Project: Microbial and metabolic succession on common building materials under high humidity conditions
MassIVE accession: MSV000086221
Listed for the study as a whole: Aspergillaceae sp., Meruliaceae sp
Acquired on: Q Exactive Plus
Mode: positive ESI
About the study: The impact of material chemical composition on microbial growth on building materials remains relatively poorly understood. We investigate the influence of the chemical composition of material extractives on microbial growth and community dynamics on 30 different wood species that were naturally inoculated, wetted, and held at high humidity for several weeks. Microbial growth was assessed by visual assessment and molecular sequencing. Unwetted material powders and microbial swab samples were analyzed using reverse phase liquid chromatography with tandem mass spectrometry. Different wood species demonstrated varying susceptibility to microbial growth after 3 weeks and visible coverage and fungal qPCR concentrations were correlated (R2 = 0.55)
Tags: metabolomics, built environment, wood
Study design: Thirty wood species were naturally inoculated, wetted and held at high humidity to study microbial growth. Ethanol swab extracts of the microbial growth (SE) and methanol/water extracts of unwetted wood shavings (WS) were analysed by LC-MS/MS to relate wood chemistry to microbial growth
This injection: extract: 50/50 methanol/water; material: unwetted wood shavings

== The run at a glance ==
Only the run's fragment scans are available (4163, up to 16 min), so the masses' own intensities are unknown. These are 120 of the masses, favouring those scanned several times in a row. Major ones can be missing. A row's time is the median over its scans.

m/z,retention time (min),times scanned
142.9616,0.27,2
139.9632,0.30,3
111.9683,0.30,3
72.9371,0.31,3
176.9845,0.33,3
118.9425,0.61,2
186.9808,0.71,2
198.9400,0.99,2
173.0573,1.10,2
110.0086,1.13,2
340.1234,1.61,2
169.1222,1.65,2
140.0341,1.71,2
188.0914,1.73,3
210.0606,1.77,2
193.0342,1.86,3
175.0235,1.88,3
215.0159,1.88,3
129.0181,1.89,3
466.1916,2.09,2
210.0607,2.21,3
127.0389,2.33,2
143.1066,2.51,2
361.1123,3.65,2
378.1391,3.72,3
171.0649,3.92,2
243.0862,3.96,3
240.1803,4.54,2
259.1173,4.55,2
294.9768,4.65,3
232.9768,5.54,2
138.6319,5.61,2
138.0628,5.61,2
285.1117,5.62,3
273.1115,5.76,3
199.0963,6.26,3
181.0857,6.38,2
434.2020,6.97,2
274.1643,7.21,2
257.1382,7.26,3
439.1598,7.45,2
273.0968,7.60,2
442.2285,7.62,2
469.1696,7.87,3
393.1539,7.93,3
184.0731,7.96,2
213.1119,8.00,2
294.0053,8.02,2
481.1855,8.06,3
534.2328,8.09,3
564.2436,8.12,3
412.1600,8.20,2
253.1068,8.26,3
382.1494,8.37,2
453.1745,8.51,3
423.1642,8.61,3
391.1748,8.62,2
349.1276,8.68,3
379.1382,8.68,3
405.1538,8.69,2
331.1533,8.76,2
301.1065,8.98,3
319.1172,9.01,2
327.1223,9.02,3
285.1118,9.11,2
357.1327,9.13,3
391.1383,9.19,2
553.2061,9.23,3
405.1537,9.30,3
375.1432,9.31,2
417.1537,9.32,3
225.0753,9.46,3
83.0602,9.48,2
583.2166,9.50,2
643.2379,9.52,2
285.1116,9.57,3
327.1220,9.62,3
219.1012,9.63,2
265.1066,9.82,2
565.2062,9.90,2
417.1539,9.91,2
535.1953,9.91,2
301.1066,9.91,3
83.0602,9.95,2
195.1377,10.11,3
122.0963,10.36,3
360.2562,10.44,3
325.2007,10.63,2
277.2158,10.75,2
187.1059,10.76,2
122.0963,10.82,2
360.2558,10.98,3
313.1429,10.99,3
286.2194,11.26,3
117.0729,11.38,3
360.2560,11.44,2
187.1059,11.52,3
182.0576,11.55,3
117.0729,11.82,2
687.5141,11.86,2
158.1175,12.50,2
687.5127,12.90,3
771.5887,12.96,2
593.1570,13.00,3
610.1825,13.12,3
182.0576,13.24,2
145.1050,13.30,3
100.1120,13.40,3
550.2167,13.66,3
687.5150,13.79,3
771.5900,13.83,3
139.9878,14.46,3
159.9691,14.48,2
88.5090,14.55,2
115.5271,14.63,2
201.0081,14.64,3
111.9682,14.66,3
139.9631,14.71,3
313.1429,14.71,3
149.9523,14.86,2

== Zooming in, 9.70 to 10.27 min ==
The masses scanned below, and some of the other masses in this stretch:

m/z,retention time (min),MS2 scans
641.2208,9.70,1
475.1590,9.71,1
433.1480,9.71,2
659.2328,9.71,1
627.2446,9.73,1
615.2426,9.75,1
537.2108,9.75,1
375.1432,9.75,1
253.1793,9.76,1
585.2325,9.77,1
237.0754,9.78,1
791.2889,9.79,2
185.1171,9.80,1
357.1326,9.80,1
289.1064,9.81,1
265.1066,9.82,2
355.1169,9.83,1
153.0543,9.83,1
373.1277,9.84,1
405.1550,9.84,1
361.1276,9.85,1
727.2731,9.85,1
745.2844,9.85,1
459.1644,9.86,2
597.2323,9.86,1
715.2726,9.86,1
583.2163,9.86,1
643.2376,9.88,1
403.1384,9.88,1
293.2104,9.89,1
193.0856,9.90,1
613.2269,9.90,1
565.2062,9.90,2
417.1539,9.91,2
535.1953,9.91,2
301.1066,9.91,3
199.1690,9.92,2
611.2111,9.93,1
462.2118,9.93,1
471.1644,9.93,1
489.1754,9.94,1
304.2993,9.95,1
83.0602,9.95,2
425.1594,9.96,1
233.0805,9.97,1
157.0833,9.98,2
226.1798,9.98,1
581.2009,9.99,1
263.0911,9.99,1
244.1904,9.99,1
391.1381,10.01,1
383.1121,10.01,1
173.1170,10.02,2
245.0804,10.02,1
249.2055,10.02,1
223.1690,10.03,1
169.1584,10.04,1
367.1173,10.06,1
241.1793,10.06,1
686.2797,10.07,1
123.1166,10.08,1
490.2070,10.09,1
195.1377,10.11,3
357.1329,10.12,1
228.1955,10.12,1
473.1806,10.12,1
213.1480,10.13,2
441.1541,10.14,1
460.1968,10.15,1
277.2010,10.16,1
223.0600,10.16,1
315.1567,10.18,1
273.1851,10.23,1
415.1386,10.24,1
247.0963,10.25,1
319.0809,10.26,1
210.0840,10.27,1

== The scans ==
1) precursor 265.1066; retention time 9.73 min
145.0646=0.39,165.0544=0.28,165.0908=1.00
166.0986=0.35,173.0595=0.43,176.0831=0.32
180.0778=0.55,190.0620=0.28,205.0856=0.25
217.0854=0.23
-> Composition C14H17O5+; not identified further. Confidence 0.93.
Peak formulas, by exact mass:
- 145.0646 = C10H9O+ (loss of C4H8O4)
- 165.0544 = C9H9O3+ (loss of C5H8O2)
- 165.0908 = C10H13O2+ (loss of C4H4O3)
- 166.0986 = C10H14O2+•
- 173.0595 = C11H9O2+ (loss of C3H8O3)
- 176.0831 = C11H12O2+•
- 180.0778 = C10H12O3+•
- 190.0620 = C11H10O3+•
- 205.0856 = C12H13O3+ (loss of C2H4O2)
- 217.0854 = C13H13O3+ (loss of CH4O2)

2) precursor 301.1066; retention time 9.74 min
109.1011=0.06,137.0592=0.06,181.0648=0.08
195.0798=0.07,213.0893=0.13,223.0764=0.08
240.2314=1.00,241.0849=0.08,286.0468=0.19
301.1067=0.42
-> Composition C17H17O5+; not identified further. This scan alone may not settle the call. Much of the strong signal is not assigned to this ion.

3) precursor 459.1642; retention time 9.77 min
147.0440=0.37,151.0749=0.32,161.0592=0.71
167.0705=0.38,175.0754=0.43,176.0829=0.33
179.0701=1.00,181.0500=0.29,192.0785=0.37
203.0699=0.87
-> C24H27O9+; most likely C24H26O9 as [M+H]+. No structure assigned. Confidence 0.81.
Peak formulas, by exact mass:
- 147.0440 = C9H7O2+
- 151.0749 = C9H11O2+
- 161.0592 = C10H9O2+
- 167.0705 = C9H11O3+
- 175.0754 = C11H11O2+
- 176.0829 = C11H12O2+•
- 179.0701 = C10H11O3+
- 181.0500 = C9H9O4+
- 192.0785 = C11H12O3+•
- 203.0699 = C12H11O3+

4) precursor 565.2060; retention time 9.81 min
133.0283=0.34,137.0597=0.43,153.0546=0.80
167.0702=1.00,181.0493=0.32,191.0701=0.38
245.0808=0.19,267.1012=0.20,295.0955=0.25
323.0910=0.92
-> Ion formula probably C31H33O10+. Confidence 0.77.
Peak formulas, by exact mass:
- 133.0283 = C8H5O2+
- 137.0597 = C8H9O2+
- 153.0546 = C8H9O3+
- 167.0702 = C9H11O3+
- 181.0493 = C9H9O4+
- 191.0701 = C11H11O3+
- 245.0808 = C14H13O4+
- 267.1012 = C17H15O3+
- 295.0955 = C18H15O4+
- 323.0910 = C19H15O5+

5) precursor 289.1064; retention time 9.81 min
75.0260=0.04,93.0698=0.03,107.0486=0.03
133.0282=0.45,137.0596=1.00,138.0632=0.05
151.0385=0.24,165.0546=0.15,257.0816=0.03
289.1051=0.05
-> C16H17O5+; most likely C16H16O5 as [M+H]+. No structure assigned. Confidence 0.98.
Peak formulas, by exact mass:
- 133.0282 = C8H5O2+ (loss of C8H12O3)
- 137.0596 = C8H9O2+ (loss of C8H8O3)
- 151.0385 = C8H7O3+ (loss of C8H10O2)
- 165.0546 = C9H9O3+ (loss of C7H8O2)
- 289.1051 = precursor
Possible structures for C16H16O5 [M+H]+ (probability):
- 1,2-bis(4-hydroxy-3-methoxyphenyl)ethanone, COc1cc(CC(=O)c2ccc(O)c(OC)c2)ccc1O, p=16%
- COc1ccc(C(=O)Cc2ccc(O)c(OC)c2)c(O)c1, p=3%
- none of these, p=81%

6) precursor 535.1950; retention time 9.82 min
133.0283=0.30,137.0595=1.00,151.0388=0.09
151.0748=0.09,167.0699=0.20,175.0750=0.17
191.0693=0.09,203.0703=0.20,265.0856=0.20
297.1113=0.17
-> Ion formula probably C30H31O9+. Confidence 0.85.
Peak formulas, by exact mass:
- 133.0283 = C8H5O2+
- 137.0595 = C8H9O2+
- 151.0388 = C8H7O3+
- 151.0748 = C9H11O2+
- 167.0699 = C9H11O3+
- 175.0750 = C11H11O2+
- 191.0693 = C11H11O3+
- 203.0703 = C12H11O3+
- 265.0856 = C17H13O3+
- 297.1113 = C18H17O4+

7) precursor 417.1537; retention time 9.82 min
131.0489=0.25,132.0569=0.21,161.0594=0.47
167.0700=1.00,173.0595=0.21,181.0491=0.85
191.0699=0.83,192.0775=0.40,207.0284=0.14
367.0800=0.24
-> Ion formula probably C22H25O8+. Confidence 0.84.
Peak formulas, by exact mass:
- 131.0489 = C9H7O+
- 132.0569 = C9H8O+•
- 161.0594 = C10H9O2+
- 167.0700 = C9H11O3+
- 173.0595 = C11H9O2+
- 181.0491 = C9H9O4+
- 191.0699 = C11H11O3+
- 192.0775 = C11H12O3+•
- 207.0284 = C10H7O5+

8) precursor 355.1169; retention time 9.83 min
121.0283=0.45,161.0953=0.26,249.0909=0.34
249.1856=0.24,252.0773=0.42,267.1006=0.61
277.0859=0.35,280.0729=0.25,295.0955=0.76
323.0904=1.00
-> Composition C20H19O6+; not identified further. Confidence 0.91.
Peak formulas, by exact mass:
- 121.0283 = C7H5O2+
- 161.0953 = C11H13O+ (loss of C9H6O5)
- 249.0909 = C17H13O2+ (loss of C3H6O4)
- 252.0773 = C16H12O3+•
- 267.1006 = C17H15O3+ (loss of C3H4O3)
- 277.0859 = C18H13O3+ (loss of C2H6O3)
- 280.0729 = C17H12O4+•
- 295.0955 = C18H15O4+ (loss of C2H4O2)
- 323.0904 = C19H15O5+ (loss of CH4O)

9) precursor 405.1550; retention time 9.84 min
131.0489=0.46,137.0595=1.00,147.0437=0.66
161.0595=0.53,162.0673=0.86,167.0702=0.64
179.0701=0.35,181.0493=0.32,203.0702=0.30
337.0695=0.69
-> Probably not a sample metabolite as such: calcium adduct ion, CaC15H29N2O8+. Confidence 0.59.

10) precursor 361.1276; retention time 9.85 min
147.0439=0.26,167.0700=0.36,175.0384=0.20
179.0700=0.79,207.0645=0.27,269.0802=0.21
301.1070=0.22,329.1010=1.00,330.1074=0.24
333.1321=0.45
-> C19H21O7+; most likely C19H20O7 as [M+H]+. No structure assigned. Confidence 0.72.
Peak formulas, by exact mass:
- 147.0439 = C9H7O2+
- 167.0700 = C9H11O3+ (loss of C10H10O4)
- 175.0384 = C10H7O3+ (loss of C9H14O4)
- 179.0700 = C10H11O3+ (loss of C9H10O4)
- 207.0645 = C11H11O4+ (loss of C8H10O3)
- 269.0802 = C16H13O4+ (loss of C3H8O3)
- 301.1070 = C17H17O5+ (loss of C2H4O2)
- 329.1010 = C18H17O6+ (loss of CH4O)
- 333.1321 = C18H21O6+ (loss of CO)

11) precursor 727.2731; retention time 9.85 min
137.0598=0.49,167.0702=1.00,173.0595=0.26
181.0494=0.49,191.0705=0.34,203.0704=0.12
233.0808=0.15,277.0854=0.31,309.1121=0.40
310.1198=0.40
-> Small ions: 137.0598 C8H9O2+. Tentative formulas, best first: C41H43O12+ 0.49. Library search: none.

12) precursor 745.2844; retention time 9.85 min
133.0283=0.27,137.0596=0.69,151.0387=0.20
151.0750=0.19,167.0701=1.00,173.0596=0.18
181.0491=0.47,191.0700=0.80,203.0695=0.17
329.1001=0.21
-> Tentative formulas, best first: C41H45O13+ 0.57; C29H49N2O20+ 0.09. If right, neutral C41H44O13, [M+H]+. Under C41H45O13+: assigned ions: 329.1001 C18H17O6+, 203.0695 C12H11O3+, 191.0700 C11H11O3+, 181.0491 C9H9O4+, 173.0596 C11H9O2+, 167.0701 C9H11O3+, 151.0750 C9H11O2+, 151.0387 C8H7O3+, 137.0596 C8H9O2+, 133.0283 C8H5O2+. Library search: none.

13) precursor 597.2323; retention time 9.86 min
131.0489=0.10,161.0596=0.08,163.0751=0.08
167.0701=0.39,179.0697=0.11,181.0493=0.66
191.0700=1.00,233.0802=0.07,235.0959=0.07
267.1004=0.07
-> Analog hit: HDPP-syringaresinol | COc1cc(C(=O)C(CO)Oc2c(OC)cc(C3OCC4C(c5cc(OC)c(O)c(OC)c5)OCC34)cc2OC)cc(OC)c1O | [M+H]+ | delta -46.0055 | -CH2O2. So [M+H]+ of C32H36O11. The formula is firmer than the structure.
Peak formulas, by exact mass:
- 131.0489 = C9H7O+
- 161.0596 = C10H9O2+
- 163.0751 = C10H11O2+
- 167.0701 = C9H11O3+
- 179.0697 = C10H11O3+
- 181.0493 = C9H9O4+
- 191.0700 = C11H11O3+
- 233.0802 = C13H13O4+
- 235.0959 = C13H15O4+
- 267.1004 = C17H15O3+

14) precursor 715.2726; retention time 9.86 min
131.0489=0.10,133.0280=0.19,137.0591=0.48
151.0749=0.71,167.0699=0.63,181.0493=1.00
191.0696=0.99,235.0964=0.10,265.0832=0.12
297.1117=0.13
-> Tentative formulas, best first: C40H43O12+ 0.21; C33H48O15P+ 0.16. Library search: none.

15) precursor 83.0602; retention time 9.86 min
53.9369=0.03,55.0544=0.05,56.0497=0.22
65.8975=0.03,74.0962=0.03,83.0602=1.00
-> C4H7N2+; most likely C4H6N2 as [M+H]+. No structure assigned. Confidence 0.95.
Peak formulas, by exact mass:
- 56.0497 = C3H6N+ (loss of HCN)
- 83.0602 = precursor
Possible structures for C4H6N2 [M+H]+ (probability):
- Fomepizole, Cc1cn[nH]c1, p=38%
- 4-methylimidazole, Cc1cnc[nH]1, p=7%
- none of these, p=55%

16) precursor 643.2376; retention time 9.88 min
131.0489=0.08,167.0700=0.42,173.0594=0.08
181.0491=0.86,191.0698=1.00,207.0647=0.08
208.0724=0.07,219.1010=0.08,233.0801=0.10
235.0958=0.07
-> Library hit: HDPP-syringaresinol; C33H38O13; [M+H]+; COc1cc(C(=O)C(CO)Oc2c(OC)cc(C3OCC4C(c5cc(OC)c(O)c(OC)c5)OCC34)cc2OC)cc(OC)c1O.
Peak formulas, by exact mass:
- 131.0489 = C9H7O+
- 167.0700 = C9H11O3+
- 173.0594 = C11H9O2+
- 181.0491 = C9H9O4+ (piece *C(=O)c1cc(OC)c(O)c(OC)c1)
- 191.0698 = C11H11O3+
- 207.0647 = C11H11O4+
- 219.1010 = C13H15O3+
- 233.0801 = C13H13O4+
- 235.0958 = C13H15O4+

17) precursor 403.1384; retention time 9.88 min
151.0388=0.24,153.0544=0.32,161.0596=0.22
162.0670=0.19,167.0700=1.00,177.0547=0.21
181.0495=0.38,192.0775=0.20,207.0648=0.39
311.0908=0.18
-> Composition C21H23O8+; not identified further. Confidence 1.00.
Peak formulas, by exact mass:
- 151.0388 = C8H7O3+
- 153.0544 = C8H9O3+
- 161.0596 = C10H9O2+
- 162.0670 = C10H10O2+•
- 167.0700 = C9H11O3+
- 177.0547 = C10H9O3+
- 181.0495 = C9H9O4+
- 192.0775 = C11H12O3+•
- 207.0648 = C11H11O4+ (loss of C10H12O4)
- 311.0908 = C18H15O5+ (loss of C3H8O3)

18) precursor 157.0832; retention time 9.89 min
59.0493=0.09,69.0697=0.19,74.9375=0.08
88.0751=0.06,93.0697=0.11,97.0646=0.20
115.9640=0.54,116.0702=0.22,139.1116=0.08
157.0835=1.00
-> Ion formula probably C6H14NaO3+. The call may need more than this one scan.

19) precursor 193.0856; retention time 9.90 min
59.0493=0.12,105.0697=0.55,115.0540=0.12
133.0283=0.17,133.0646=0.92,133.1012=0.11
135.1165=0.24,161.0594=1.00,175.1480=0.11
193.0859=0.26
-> Composition C11H13O3+; not identified further. Confidence 1.00.
Peak formulas, by exact mass:
- 59.0493 = C3H7O+ (loss of C8H6O2)
- 105.0697 = C8H9+ (loss of C3H4O3)
- 115.0540 = C9H7+ (loss of C2H6O3)
- 133.0283 = C8H5O2+ (loss of C3H8O)
- 133.0646 = C9H9O+ (loss of C2H4O2)
- 161.0594 = C10H9O2+ (loss of CH4O)
- 193.0859 = precursor

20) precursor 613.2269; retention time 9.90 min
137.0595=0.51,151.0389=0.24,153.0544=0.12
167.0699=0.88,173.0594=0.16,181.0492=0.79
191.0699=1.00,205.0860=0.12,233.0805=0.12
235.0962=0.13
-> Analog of HDPP-syringaresinol (COc1cc(C(=O)C(CO)Oc2c(OC)cc(C3OCC4C(c5cc(OC)c(O)c(OC)c5)OCC34)cc2OC)cc(OC)c1O); mass difference -30.0106, -CH2O. Formula C32H36O12, [M+H]+. The link is tentative.
Peak formulas, by exact mass:
- 137.0595 = C8H9O2+
- 151.0389 = C8H7O3+
- 153.0544 = C8H9O3+
- 167.0699 = C9H11O3+
- 173.0594 = C11H9O2+
- 181.0492 = C9H9O4+
- 191.0699 = C11H11O3+
- 205.0860 = C12H13O3+
- 233.0805 = C13H13O4+
- 235.0962 = C13H15O4+

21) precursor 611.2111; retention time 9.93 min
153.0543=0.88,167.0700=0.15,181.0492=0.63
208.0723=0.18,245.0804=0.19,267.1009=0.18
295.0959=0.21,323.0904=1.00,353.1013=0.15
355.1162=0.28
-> C32H35O12+; most likely C32H34O12 as [M+H]+. No structure assigned. Confidence 0.82.
Peak formulas, by exact mass:
- 153.0543 = C8H9O3+
- 167.0700 = C9H11O3+
- 181.0492 = C9H9O4+
- 208.0723 = C11H12O4+•
- 245.0804 = C14H13O4+
- 267.1009 = C17H15O3+
- 295.0959 = C18H15O4+
- 323.0904 = C19H15O5+
- 353.1013 = C20H17O6+
- 355.1162 = C20H19O6+
Possible structures for C32H34O12 [M+H]+ (probability):
- COc1cc(C(=O)C(CO)Oc2c(OC)cc(C3Oc4c(OC)cc(C=CC=O)cc4C3CO)cc2OC)cc(OC)c1O (in silico), p=12%
- none of these, p=88%

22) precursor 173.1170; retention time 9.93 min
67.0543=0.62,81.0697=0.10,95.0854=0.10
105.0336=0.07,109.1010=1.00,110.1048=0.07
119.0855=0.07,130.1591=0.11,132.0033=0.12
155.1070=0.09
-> Composition C9H17O3+; not identified further. Confidence 1.00.
Peak formulas, by exact mass:
- 67.0543 = C5H7+ (loss of C4H10O3)
- 81.0697 = C6H9+ (loss of C3H8O3)
- 95.0854 = C7H11+ (loss of C2H6O3)
- 109.1010 = C8H13+ (loss of CH2O2 + H2O)
- 119.0855 = C9H11+ (loss of 3 H2O)
- 155.1070 = C9H15O2+ (loss of H2O)

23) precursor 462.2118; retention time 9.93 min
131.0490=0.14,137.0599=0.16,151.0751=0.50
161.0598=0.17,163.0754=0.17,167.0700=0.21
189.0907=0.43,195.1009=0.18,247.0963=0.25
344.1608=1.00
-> C24H32NO8+; most likely C24H28O8 as [M+NH4]+. No structure assigned. Confidence 0.84.
Peak formulas, by exact mass:
- 131.0490 = C9H7O+
- 137.0599 = C8H9O2+
- 151.0751 = C9H11O2+
- 161.0598 = C10H9O2+
- 163.0754 = C10H11O2+
- 167.0700 = C9H11O3+
- 189.0907 = C12H13O2+
- 195.1009 = C11H15O3+
- 247.0963 = C14H15O4+
- 344.1608 = C20H24O5+•

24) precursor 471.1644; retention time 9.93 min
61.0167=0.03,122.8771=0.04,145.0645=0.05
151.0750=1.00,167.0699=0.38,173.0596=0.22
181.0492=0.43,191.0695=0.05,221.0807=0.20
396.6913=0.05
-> Ion formula probably C25H27O9+. Confidence 0.81.
Peak formulas, by exact mass:
- 145.0645 = C10H9O+
- 151.0750 = C9H11O2+
- 167.0699 = C9H11O3+
- 173.0596 = C11H9O2+
- 181.0492 = C9H9O4+
- 191.0695 = C11H11O3+
- 221.0807 = C12H13O4+

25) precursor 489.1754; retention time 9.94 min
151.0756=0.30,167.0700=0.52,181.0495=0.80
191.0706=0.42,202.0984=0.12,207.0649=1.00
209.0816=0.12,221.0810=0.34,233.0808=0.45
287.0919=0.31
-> Ion formula probably C25H29O10+. Confidence 0.84.
Peak formulas, by exact mass:
- 151.0756 = C9H11O2+
- 167.0700 = C9H11O3+
- 181.0495 = C9H9O4+
- 191.0706 = C11H11O3+
- 202.0984 = C13H14O2+•
- 207.0649 = C11H11O4+
- 221.0810 = C12H13O4+
- 233.0808 = C13H13O4+
- 287.0919 = C16H15O5+

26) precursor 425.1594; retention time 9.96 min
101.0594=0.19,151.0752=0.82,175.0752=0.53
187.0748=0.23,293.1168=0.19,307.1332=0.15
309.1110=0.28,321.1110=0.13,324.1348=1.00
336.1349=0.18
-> Ion formula probably C24H25O7+. Confidence 0.63.
Peak formulas, by exact mass:
- 101.0594 = C5H9O2+
- 151.0752 = C9H11O2+
- 175.0752 = C11H11O2+
- 187.0748 = C12H11O2+
- 293.1168 = C19H17O3+ (loss of C5H8O4)
- 307.1332 = C20H19O3+ (loss of C4H6O4)
- 309.1110 = C19H17O4+ (loss of C5H8O3)
- 321.1110 = C20H17O4+ (loss of C4H8O3)
- 324.1348 = C20H20O4+•
- 336.1349 = C21H20O4+•

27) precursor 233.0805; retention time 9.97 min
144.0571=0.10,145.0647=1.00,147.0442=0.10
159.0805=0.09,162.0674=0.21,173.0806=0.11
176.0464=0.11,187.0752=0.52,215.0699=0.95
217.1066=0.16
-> Composition C13H13O4+; not identified further. Confidence 1.00.
Peak formulas, by exact mass:
- 144.0571 = C10H8O+•
- 145.0647 = C10H9O+ (loss of C3H4O3)
- 147.0442 = C9H7O2+ (loss of C4H6O2)
- 159.0805 = C11H11O+ (loss of C2H2O3)
- 162.0674 = C10H10O2+•
- 176.0464 = C10H8O3+•
- 187.0752 = C12H11O2+ (loss of CH2O2)
- 215.0699 = C13H11O3+ (loss of H2O)

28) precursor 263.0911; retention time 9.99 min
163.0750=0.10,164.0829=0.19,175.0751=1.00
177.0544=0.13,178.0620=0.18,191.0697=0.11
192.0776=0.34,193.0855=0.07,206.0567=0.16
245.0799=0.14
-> C14H15O5+; most likely C14H14O5 as [M+H]+. No structure assigned. Confidence 0.73.
Peak formulas, by exact mass:
- 163.0750 = C10H11O2+ (loss of C4H4O3)
- 164.0829 = C10H12O2+•
- 175.0751 = C11H11O2+ (loss of C3H4O3)
- 177.0544 = C10H9O3+ (loss of C4H6O2)
- 178.0620 = C10H10O3+•
- 191.0697 = C11H11O3+ (loss of C3H4O2)
- 192.0776 = C11H12O3+•
- 193.0855 = C11H13O3+ (loss of C3H2O2)
- 206.0567 = C11H10O4+•
- 245.0799 = C14H13O4+ (loss of H2O)

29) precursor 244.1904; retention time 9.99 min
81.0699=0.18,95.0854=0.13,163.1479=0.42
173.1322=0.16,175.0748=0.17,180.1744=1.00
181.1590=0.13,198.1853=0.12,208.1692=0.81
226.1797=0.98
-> C13H26NO3+; most likely C13H25NO3 as [M+H]+. No structure assigned. Confidence 0.97.
Peak formulas, by exact mass:
- 81.0699 = C6H9+ (loss of C7H17NO3)
- 95.0854 = C7H11+ (loss of C6H15NO3)
- 163.1479 = C12H19+
- 173.1322 = C13H17+
- 180.1744 = C12H22N+ (loss of CH2O2 + H2O)
- 181.1590 = C12H21O+ (loss of CH5NO2)
- 198.1853 = C12H24NO+ (loss of CH2O2)
- 208.1692 = C13H22NO+ (loss of 2 H2O)
- 226.1797 = C13H24NO2+ (loss of H2O)
Possible structures for C13H25NO3 [M+H]+ (probability):
- 13-amino-13-oxotridecanoic acid, NC(=O)CCCCCCCCCCCC(=O)O (in silico), p=21%
- none of these, p=79%

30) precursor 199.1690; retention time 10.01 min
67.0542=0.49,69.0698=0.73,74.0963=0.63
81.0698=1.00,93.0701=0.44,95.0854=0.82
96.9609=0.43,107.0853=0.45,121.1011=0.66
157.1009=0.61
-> C12H23O2+; most likely C12H22O2 as [M+H]+. No structure assigned. Confidence 0.92.
Peak formulas, by exact mass:
- 67.0542 = C5H7+ (loss of C7H16O2)
- 69.0698 = C5H9+ (loss of C7H14O2)
- 81.0698 = C6H9+ (loss of C6H14O2)
- 93.0701 = C7H9+
- 95.0854 = C7H11+ (loss of C5H12O2)
- 107.0853 = C8H11+
- 121.1011 = C9H13+

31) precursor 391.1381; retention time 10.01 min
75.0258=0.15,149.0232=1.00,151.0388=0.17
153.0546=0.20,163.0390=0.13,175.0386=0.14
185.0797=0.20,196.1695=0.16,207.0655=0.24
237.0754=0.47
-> C20H23O8+; most likely C20H22O8 as [M+H]+. No structure assigned. Confidence 0.91.
Peak formulas, by exact mass:
- 149.0232 = C8H5O3+
- 151.0388 = C8H7O3+
- 153.0546 = C8H9O3+
- 163.0390 = C9H7O3+
- 175.0386 = C10H7O3+
- 185.0797 = C9H13O4+
- 207.0655 = C11H11O4+ (loss of C9H12O4)
- 237.0754 = C12H13O5+ (loss of C8H10O3)

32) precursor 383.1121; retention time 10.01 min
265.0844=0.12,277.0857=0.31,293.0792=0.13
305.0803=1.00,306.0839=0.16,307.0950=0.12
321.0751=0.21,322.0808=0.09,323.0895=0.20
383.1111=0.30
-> Composition C21H19O7+; not identified further. Confidence 1.00.
Peak formulas, by exact mass:
- 277.0857 = C18H13O3+ (loss of C3H6O4)
- 293.0792 = C18H13O4+ (loss of C3H6O3)
- 305.0803 = C19H13O4+ (loss of C2H6O3)
- 307.0950 = C19H15O4+ (loss of C2H4O3)
- 321.0751 = C19H13O5+ (loss of C2H6O2)
- 323.0895 = C19H15O5+ (loss of C2H4O2)
- 383.1111 = precursor

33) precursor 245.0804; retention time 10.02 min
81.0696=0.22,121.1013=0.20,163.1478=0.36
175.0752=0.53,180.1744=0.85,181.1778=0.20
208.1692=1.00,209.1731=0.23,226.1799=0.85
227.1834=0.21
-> Composition C14H13O4+; not identified further. This scan alone may not settle the call. Much of the strong signal is not assigned to this ion.

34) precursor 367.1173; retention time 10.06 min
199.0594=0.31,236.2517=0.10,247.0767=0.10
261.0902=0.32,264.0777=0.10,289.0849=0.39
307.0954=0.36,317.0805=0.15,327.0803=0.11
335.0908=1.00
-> Composition C21H19O6+; not identified further. Confidence 1.00.
Peak formulas, by exact mass:
- 199.0594 = C9H11O5+ (loss of C12H8O)
- 261.0902 = C18H13O2+ (loss of C3H6O4)
- 264.0777 = C17H12O3+•
- 289.0849 = C19H13O3+ (loss of C2H6O3)
- 307.0954 = C19H15O4+ (loss of C2H4O2)
- 317.0805 = C20H13O4+
- 335.0908 = C20H15O5+ (loss of CH4O)

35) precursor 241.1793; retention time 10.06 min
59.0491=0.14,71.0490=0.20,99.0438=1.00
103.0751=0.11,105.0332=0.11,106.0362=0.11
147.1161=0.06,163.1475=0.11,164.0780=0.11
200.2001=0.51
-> C14H25O3+; most likely C14H24O3 as [M+H]+. No structure assigned. Confidence 0.96.
Peak formulas, by exact mass:
- 59.0491 = C3H7O+ (loss of C11H18O2)
- 71.0490 = C4H7O+ (loss of C10H18O2)
- 99.0438 = C5H7O2+ (loss of C9H18O)
- 103.0751 = C5H11O2+ (loss of C9H14O)
- 105.0332 = C7H5O+
- 147.1161 = C11H15+
- 163.1475 = C12H19+ (loss of C2H6O3)

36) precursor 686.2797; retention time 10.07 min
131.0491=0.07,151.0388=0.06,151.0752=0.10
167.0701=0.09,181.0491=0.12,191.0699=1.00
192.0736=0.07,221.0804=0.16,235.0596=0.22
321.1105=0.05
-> Tentative formulas, best first: C35H44NO13+ 0.53. If right, neutral C35H40O13, [M+NH4]+. Under C35H44NO13+: fragments: 321.1105 C20H17O4+, 235.0596 C12H11O5+, 221.0804 C12H13O4+, 191.0699 C11H11O3+, 181.0491 C9H9O4+, 167.0701 C9H11O3+, 151.0752 C9H11O2+, 151.0388 C8H7O3+, 131.0491 C9H7O+. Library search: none.

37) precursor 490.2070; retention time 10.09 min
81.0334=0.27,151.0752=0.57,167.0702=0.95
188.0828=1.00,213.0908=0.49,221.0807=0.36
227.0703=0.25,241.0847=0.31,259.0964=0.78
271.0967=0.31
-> Probably not a sample metabolite as such: calcium adduct ion, CaC16H39N4O8Cl+. Confidence 0.55.

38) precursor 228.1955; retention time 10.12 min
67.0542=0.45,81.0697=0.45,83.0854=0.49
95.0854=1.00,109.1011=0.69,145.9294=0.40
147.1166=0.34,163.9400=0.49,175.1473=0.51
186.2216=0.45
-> Composition C13H26NO2+; not identified further. Confidence 0.99.
Peak formulas, by exact mass:
- 67.0542 = C5H7+ (loss of C8H19NO2)
- 81.0697 = C6H9+ (loss of C7H17NO2)
- 83.0854 = C6H11+ (loss of C7H15NO2)
- 95.0854 = C7H11+ (loss of C6H15NO2)
- 109.1011 = C8H13+ (loss of C5H13NO2)
- 147.1166 = C11H15+
- 175.1473 = C13H19+ (loss of 2 H2O + NH3)

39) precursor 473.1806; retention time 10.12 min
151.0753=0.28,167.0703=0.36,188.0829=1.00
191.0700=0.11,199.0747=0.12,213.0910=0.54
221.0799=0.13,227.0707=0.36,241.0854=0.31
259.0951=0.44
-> C25H29O9+; most likely C25H28O9 as [M+H]+. No structure assigned. Confidence 0.83.
Peak formulas, by exact mass:
- 151.0753 = C9H11O2+
- 167.0703 = C9H11O3+
- 188.0829 = C12H12O2+•
- 191.0700 = C11H11O3+
- 199.0747 = C13H11O2+
- 213.0910 = C14H13O2+
- 221.0799 = C12H13O4+
- 227.0707 = C14H11O3+
- 241.0854 = C15H13O3+
- 259.0951 = C15H15O4+
Possible structures for C25H28O9 [M+H]+ (probability):
- COc1cc(C2OCC3C(c4cc(OC)c(OC(C)=O)c(OC)c4)OCC23)ccc1OC(C)=O, p=10%
- none of these, p=90%

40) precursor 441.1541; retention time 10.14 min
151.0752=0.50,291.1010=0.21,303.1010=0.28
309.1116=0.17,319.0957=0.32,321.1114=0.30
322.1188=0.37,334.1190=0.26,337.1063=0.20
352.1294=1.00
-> Ion formula probably C24H25O8+. This scan alone may not settle the call. Confidence 0.54.
Peak formulas, by exact mass:
- 151.0752 = C9H11O2+
- 291.1010 = C19H15O3+ (loss of C5H10O5)
- 303.1010 = C20H15O3+ (loss of C4H10O5)
- 309.1116 = C19H17O4+ (loss of C5H8O4)
- 319.0957 = C20H15O4+ (loss of C4H10O4)
- 321.1114 = C20H17O4+ (loss of C4H8O4)
- 322.1188 = C20H18O4+•
- 334.1190 = C21H18O4+•
- 337.1063 = C20H17O5+ (loss of C4H8O3)
- 352.1294 = C21H20O5+•

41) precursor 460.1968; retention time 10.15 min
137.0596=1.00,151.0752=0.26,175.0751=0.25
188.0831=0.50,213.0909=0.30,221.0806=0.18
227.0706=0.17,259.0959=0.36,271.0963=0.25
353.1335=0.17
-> Tentative formulas, best first: C24H30NO8+ 0.87. Under C24H30NO8+: assigned ions: 271.0963 C16H15O4+, 259.0959 C15H15O4+, 227.0706 C14H11O3+, 221.0806 C12H13O4+, 213.0909 C14H13O2+, 175.0751 C11H11O2+, 151.0752 C9H11O2+, 137.0596 C8H9O2+. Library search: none.

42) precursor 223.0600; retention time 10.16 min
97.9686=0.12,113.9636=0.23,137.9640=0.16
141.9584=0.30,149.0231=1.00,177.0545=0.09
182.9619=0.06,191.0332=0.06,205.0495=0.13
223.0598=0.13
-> C11H11O5+; most likely C11H10O5 as [M+H]+. No structure assigned. Confidence 0.75.
Peak formulas, by exact mass:
- 149.0231 = C8H5O3+ (loss of C3H6O2)
- 177.0545 = C10H9O3+ (loss of CH2O2)
- 191.0332 = C10H7O4+ (loss of CH4O)
- 205.0495 = C11H9O4+ (loss of H2O)
- 223.0598 = precursor
Possible structures for C11H10O5 [M+H]+ (probability):
- ethyl 2-(1,3-benzodioxol-5-yl)-2-oxoacetate, CCOC(=O)C(=O)c1ccc2c(c1)OCO2, p=4%
- 2-(2-oxopropoxycarbonyl)benzoic acid, CC(=O)COC(=O)c1ccccc1C(=O)O, p=4%
- 2-(oxiran-2-ylmethoxycarbonyl)benzoic acid, O=C(O)c1ccccc1C(=O)OCC1CO1, p=4%
- none of these, p=88%

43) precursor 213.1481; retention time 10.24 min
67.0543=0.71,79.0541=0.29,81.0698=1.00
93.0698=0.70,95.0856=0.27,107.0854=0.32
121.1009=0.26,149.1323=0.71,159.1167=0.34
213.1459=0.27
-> Composition C12H21O3+; not identified further. Confidence 1.00.
Peak formulas, by exact mass:
- 67.0543 = C5H7+ (loss of C7H14O3)
- 79.0541 = C6H7+ (loss of C6H14O3)
- 81.0698 = C6H9+ (loss of C6H12O3)
- 93.0698 = C7H9+ (loss of C5H12O3)
- 95.0856 = C7H11+ (loss of C5H10O3)
- 107.0854 = C8H11+ (loss of C4H10O3)
- 121.1009 = C9H13+ (loss of C3H8O3)
- 149.1323 = C11H17+ (loss of CH2O2 + H2O)
- 159.1167 = C12H15+ (loss of 3 H2O)
- 213.1459 = precursor

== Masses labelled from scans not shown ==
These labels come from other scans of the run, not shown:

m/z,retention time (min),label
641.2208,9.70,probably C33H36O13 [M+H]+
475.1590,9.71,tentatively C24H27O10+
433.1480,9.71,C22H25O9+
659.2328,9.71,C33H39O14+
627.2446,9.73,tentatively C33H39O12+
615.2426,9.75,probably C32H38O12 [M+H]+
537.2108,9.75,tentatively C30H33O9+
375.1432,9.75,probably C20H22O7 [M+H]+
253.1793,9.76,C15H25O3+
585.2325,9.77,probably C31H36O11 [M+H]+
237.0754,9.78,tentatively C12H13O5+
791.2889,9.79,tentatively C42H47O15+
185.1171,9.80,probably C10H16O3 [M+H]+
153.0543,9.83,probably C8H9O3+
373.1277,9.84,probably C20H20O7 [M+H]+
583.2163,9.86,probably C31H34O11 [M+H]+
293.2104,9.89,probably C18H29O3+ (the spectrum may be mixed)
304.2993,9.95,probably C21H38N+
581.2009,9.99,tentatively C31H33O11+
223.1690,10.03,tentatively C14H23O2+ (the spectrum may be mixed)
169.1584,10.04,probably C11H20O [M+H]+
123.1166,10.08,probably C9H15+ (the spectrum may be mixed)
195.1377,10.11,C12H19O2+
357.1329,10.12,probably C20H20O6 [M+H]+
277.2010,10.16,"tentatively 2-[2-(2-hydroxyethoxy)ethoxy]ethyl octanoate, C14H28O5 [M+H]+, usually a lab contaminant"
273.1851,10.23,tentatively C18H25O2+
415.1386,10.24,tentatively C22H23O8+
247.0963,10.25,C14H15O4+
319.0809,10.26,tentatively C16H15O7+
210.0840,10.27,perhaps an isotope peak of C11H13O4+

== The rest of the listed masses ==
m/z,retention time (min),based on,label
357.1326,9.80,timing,probably [M+H-H2O]+ of the molecule that gives 375.1432 (C20H22O7)
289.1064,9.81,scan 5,probably C16H16O5 [M+H]+
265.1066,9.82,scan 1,C14H17O5+
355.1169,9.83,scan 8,C20H19O6+
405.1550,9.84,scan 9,probably a calcium adduct ion
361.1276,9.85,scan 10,probably C19H20O7 [M+H]+
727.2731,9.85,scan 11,unassigned
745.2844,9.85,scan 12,unassigned
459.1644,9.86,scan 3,probably C24H26O9 [M+H]+
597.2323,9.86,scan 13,probably C32H36O11 [M+H]+
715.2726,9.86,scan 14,unassigned
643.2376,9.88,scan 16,"putatively HDPP-syringaresinol, C33H38O13 [M+H]+"
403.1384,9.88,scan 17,C21H23O8+
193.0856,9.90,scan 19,C11H13O3+
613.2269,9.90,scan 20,probably C32H36O12 [M+H]+
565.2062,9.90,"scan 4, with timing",probably [M+H-H2O]+ of the molecule that gives 583.2163 (C31H34O11)
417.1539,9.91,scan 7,tentatively C22H25O8+
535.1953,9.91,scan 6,tentatively C30H31O9+
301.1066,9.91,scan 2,probably C17H17O5+ (the spectrum may be mixed)
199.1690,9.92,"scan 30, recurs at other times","probably C12H22O2 [M+H]+ (perhaps background, or a peak's tail)"
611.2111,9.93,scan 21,probably C32H34O12 [M+H]+
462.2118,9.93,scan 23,probably C24H28O8 [M+NH4]+
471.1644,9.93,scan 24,tentatively C25H27O9+
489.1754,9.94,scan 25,tentatively C25H29O10+
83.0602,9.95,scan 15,probably C4H6N2 [M+H]+
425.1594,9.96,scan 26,tentatively C24H25O7+
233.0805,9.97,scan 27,C13H13O4+
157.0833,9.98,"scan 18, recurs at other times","tentatively C6H14NaO3+ (perhaps background, or a peak's tail)"
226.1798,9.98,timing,probably [M+H-H2O]+ of the molecule that gives 244.1904 (C13H25NO3)
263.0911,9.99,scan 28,probably C14H14O5 [M+H]+
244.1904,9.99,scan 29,probably C13H25NO3 [M+H]+
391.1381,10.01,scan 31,probably C20H22O8 [M+H]+
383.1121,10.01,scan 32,C21H19O7+
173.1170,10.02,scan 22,C9H17O3+
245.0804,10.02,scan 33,probably C14H13O4+ (the spectrum may be mixed)
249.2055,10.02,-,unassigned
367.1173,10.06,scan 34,C21H19O6+
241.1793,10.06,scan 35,probably C14H24O3 [M+H]+
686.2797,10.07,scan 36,unassigned
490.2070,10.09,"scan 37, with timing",probably [M+NH4]+ of the molecule that gives 473.1806 (C25H28O9)
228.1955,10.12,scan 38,C13H26NO2+
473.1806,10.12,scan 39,probably C25H28O9 [M+H]+
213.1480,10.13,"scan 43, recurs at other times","C12H21O3+ (perhaps background, or a peak's tail)"
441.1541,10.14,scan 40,tentatively C24H25O8+
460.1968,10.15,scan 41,unassigned
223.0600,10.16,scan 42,probably C11H10O5 [M+H]+
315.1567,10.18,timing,"probably [M+K]+ of the molecule that gives 277.2010 (tentatively 2-[2-(2-hydroxyethoxy)ethoxy]ethyl octanoate), usually a lab contaminant"

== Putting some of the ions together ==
- At 9.75 min, 2 masses probably come from one molecule, C20H22O7: 375.1432 [M+H]+ and 357.1326 [M+H-H2O]+.
- At 9.86 min, 2 masses probably come from one molecule, C31H34O11: 583.2163 [M+H]+ and 565.2062 [M+H-H2O]+.
- At 9.99 min, 2 masses probably come from one molecule, C13H25NO3: 244.1904 [M+H]+ and 226.1798 [M+H-H2O]+.
- At 10.12 min, 2 masses probably come from one molecule, C25H28O9: 473.1806 [M+H]+ and 490.2070 [M+NH4]+.
- At 10.16 min, 2 masses probably come from one molecule, tentatively 2-[2-(2-hydroxyethoxy)ethoxy]ethyl octanoate (C14H28O5), usually a lab contaminant: 277.2010 [M+H]+ and 315.1567 [M+K]+.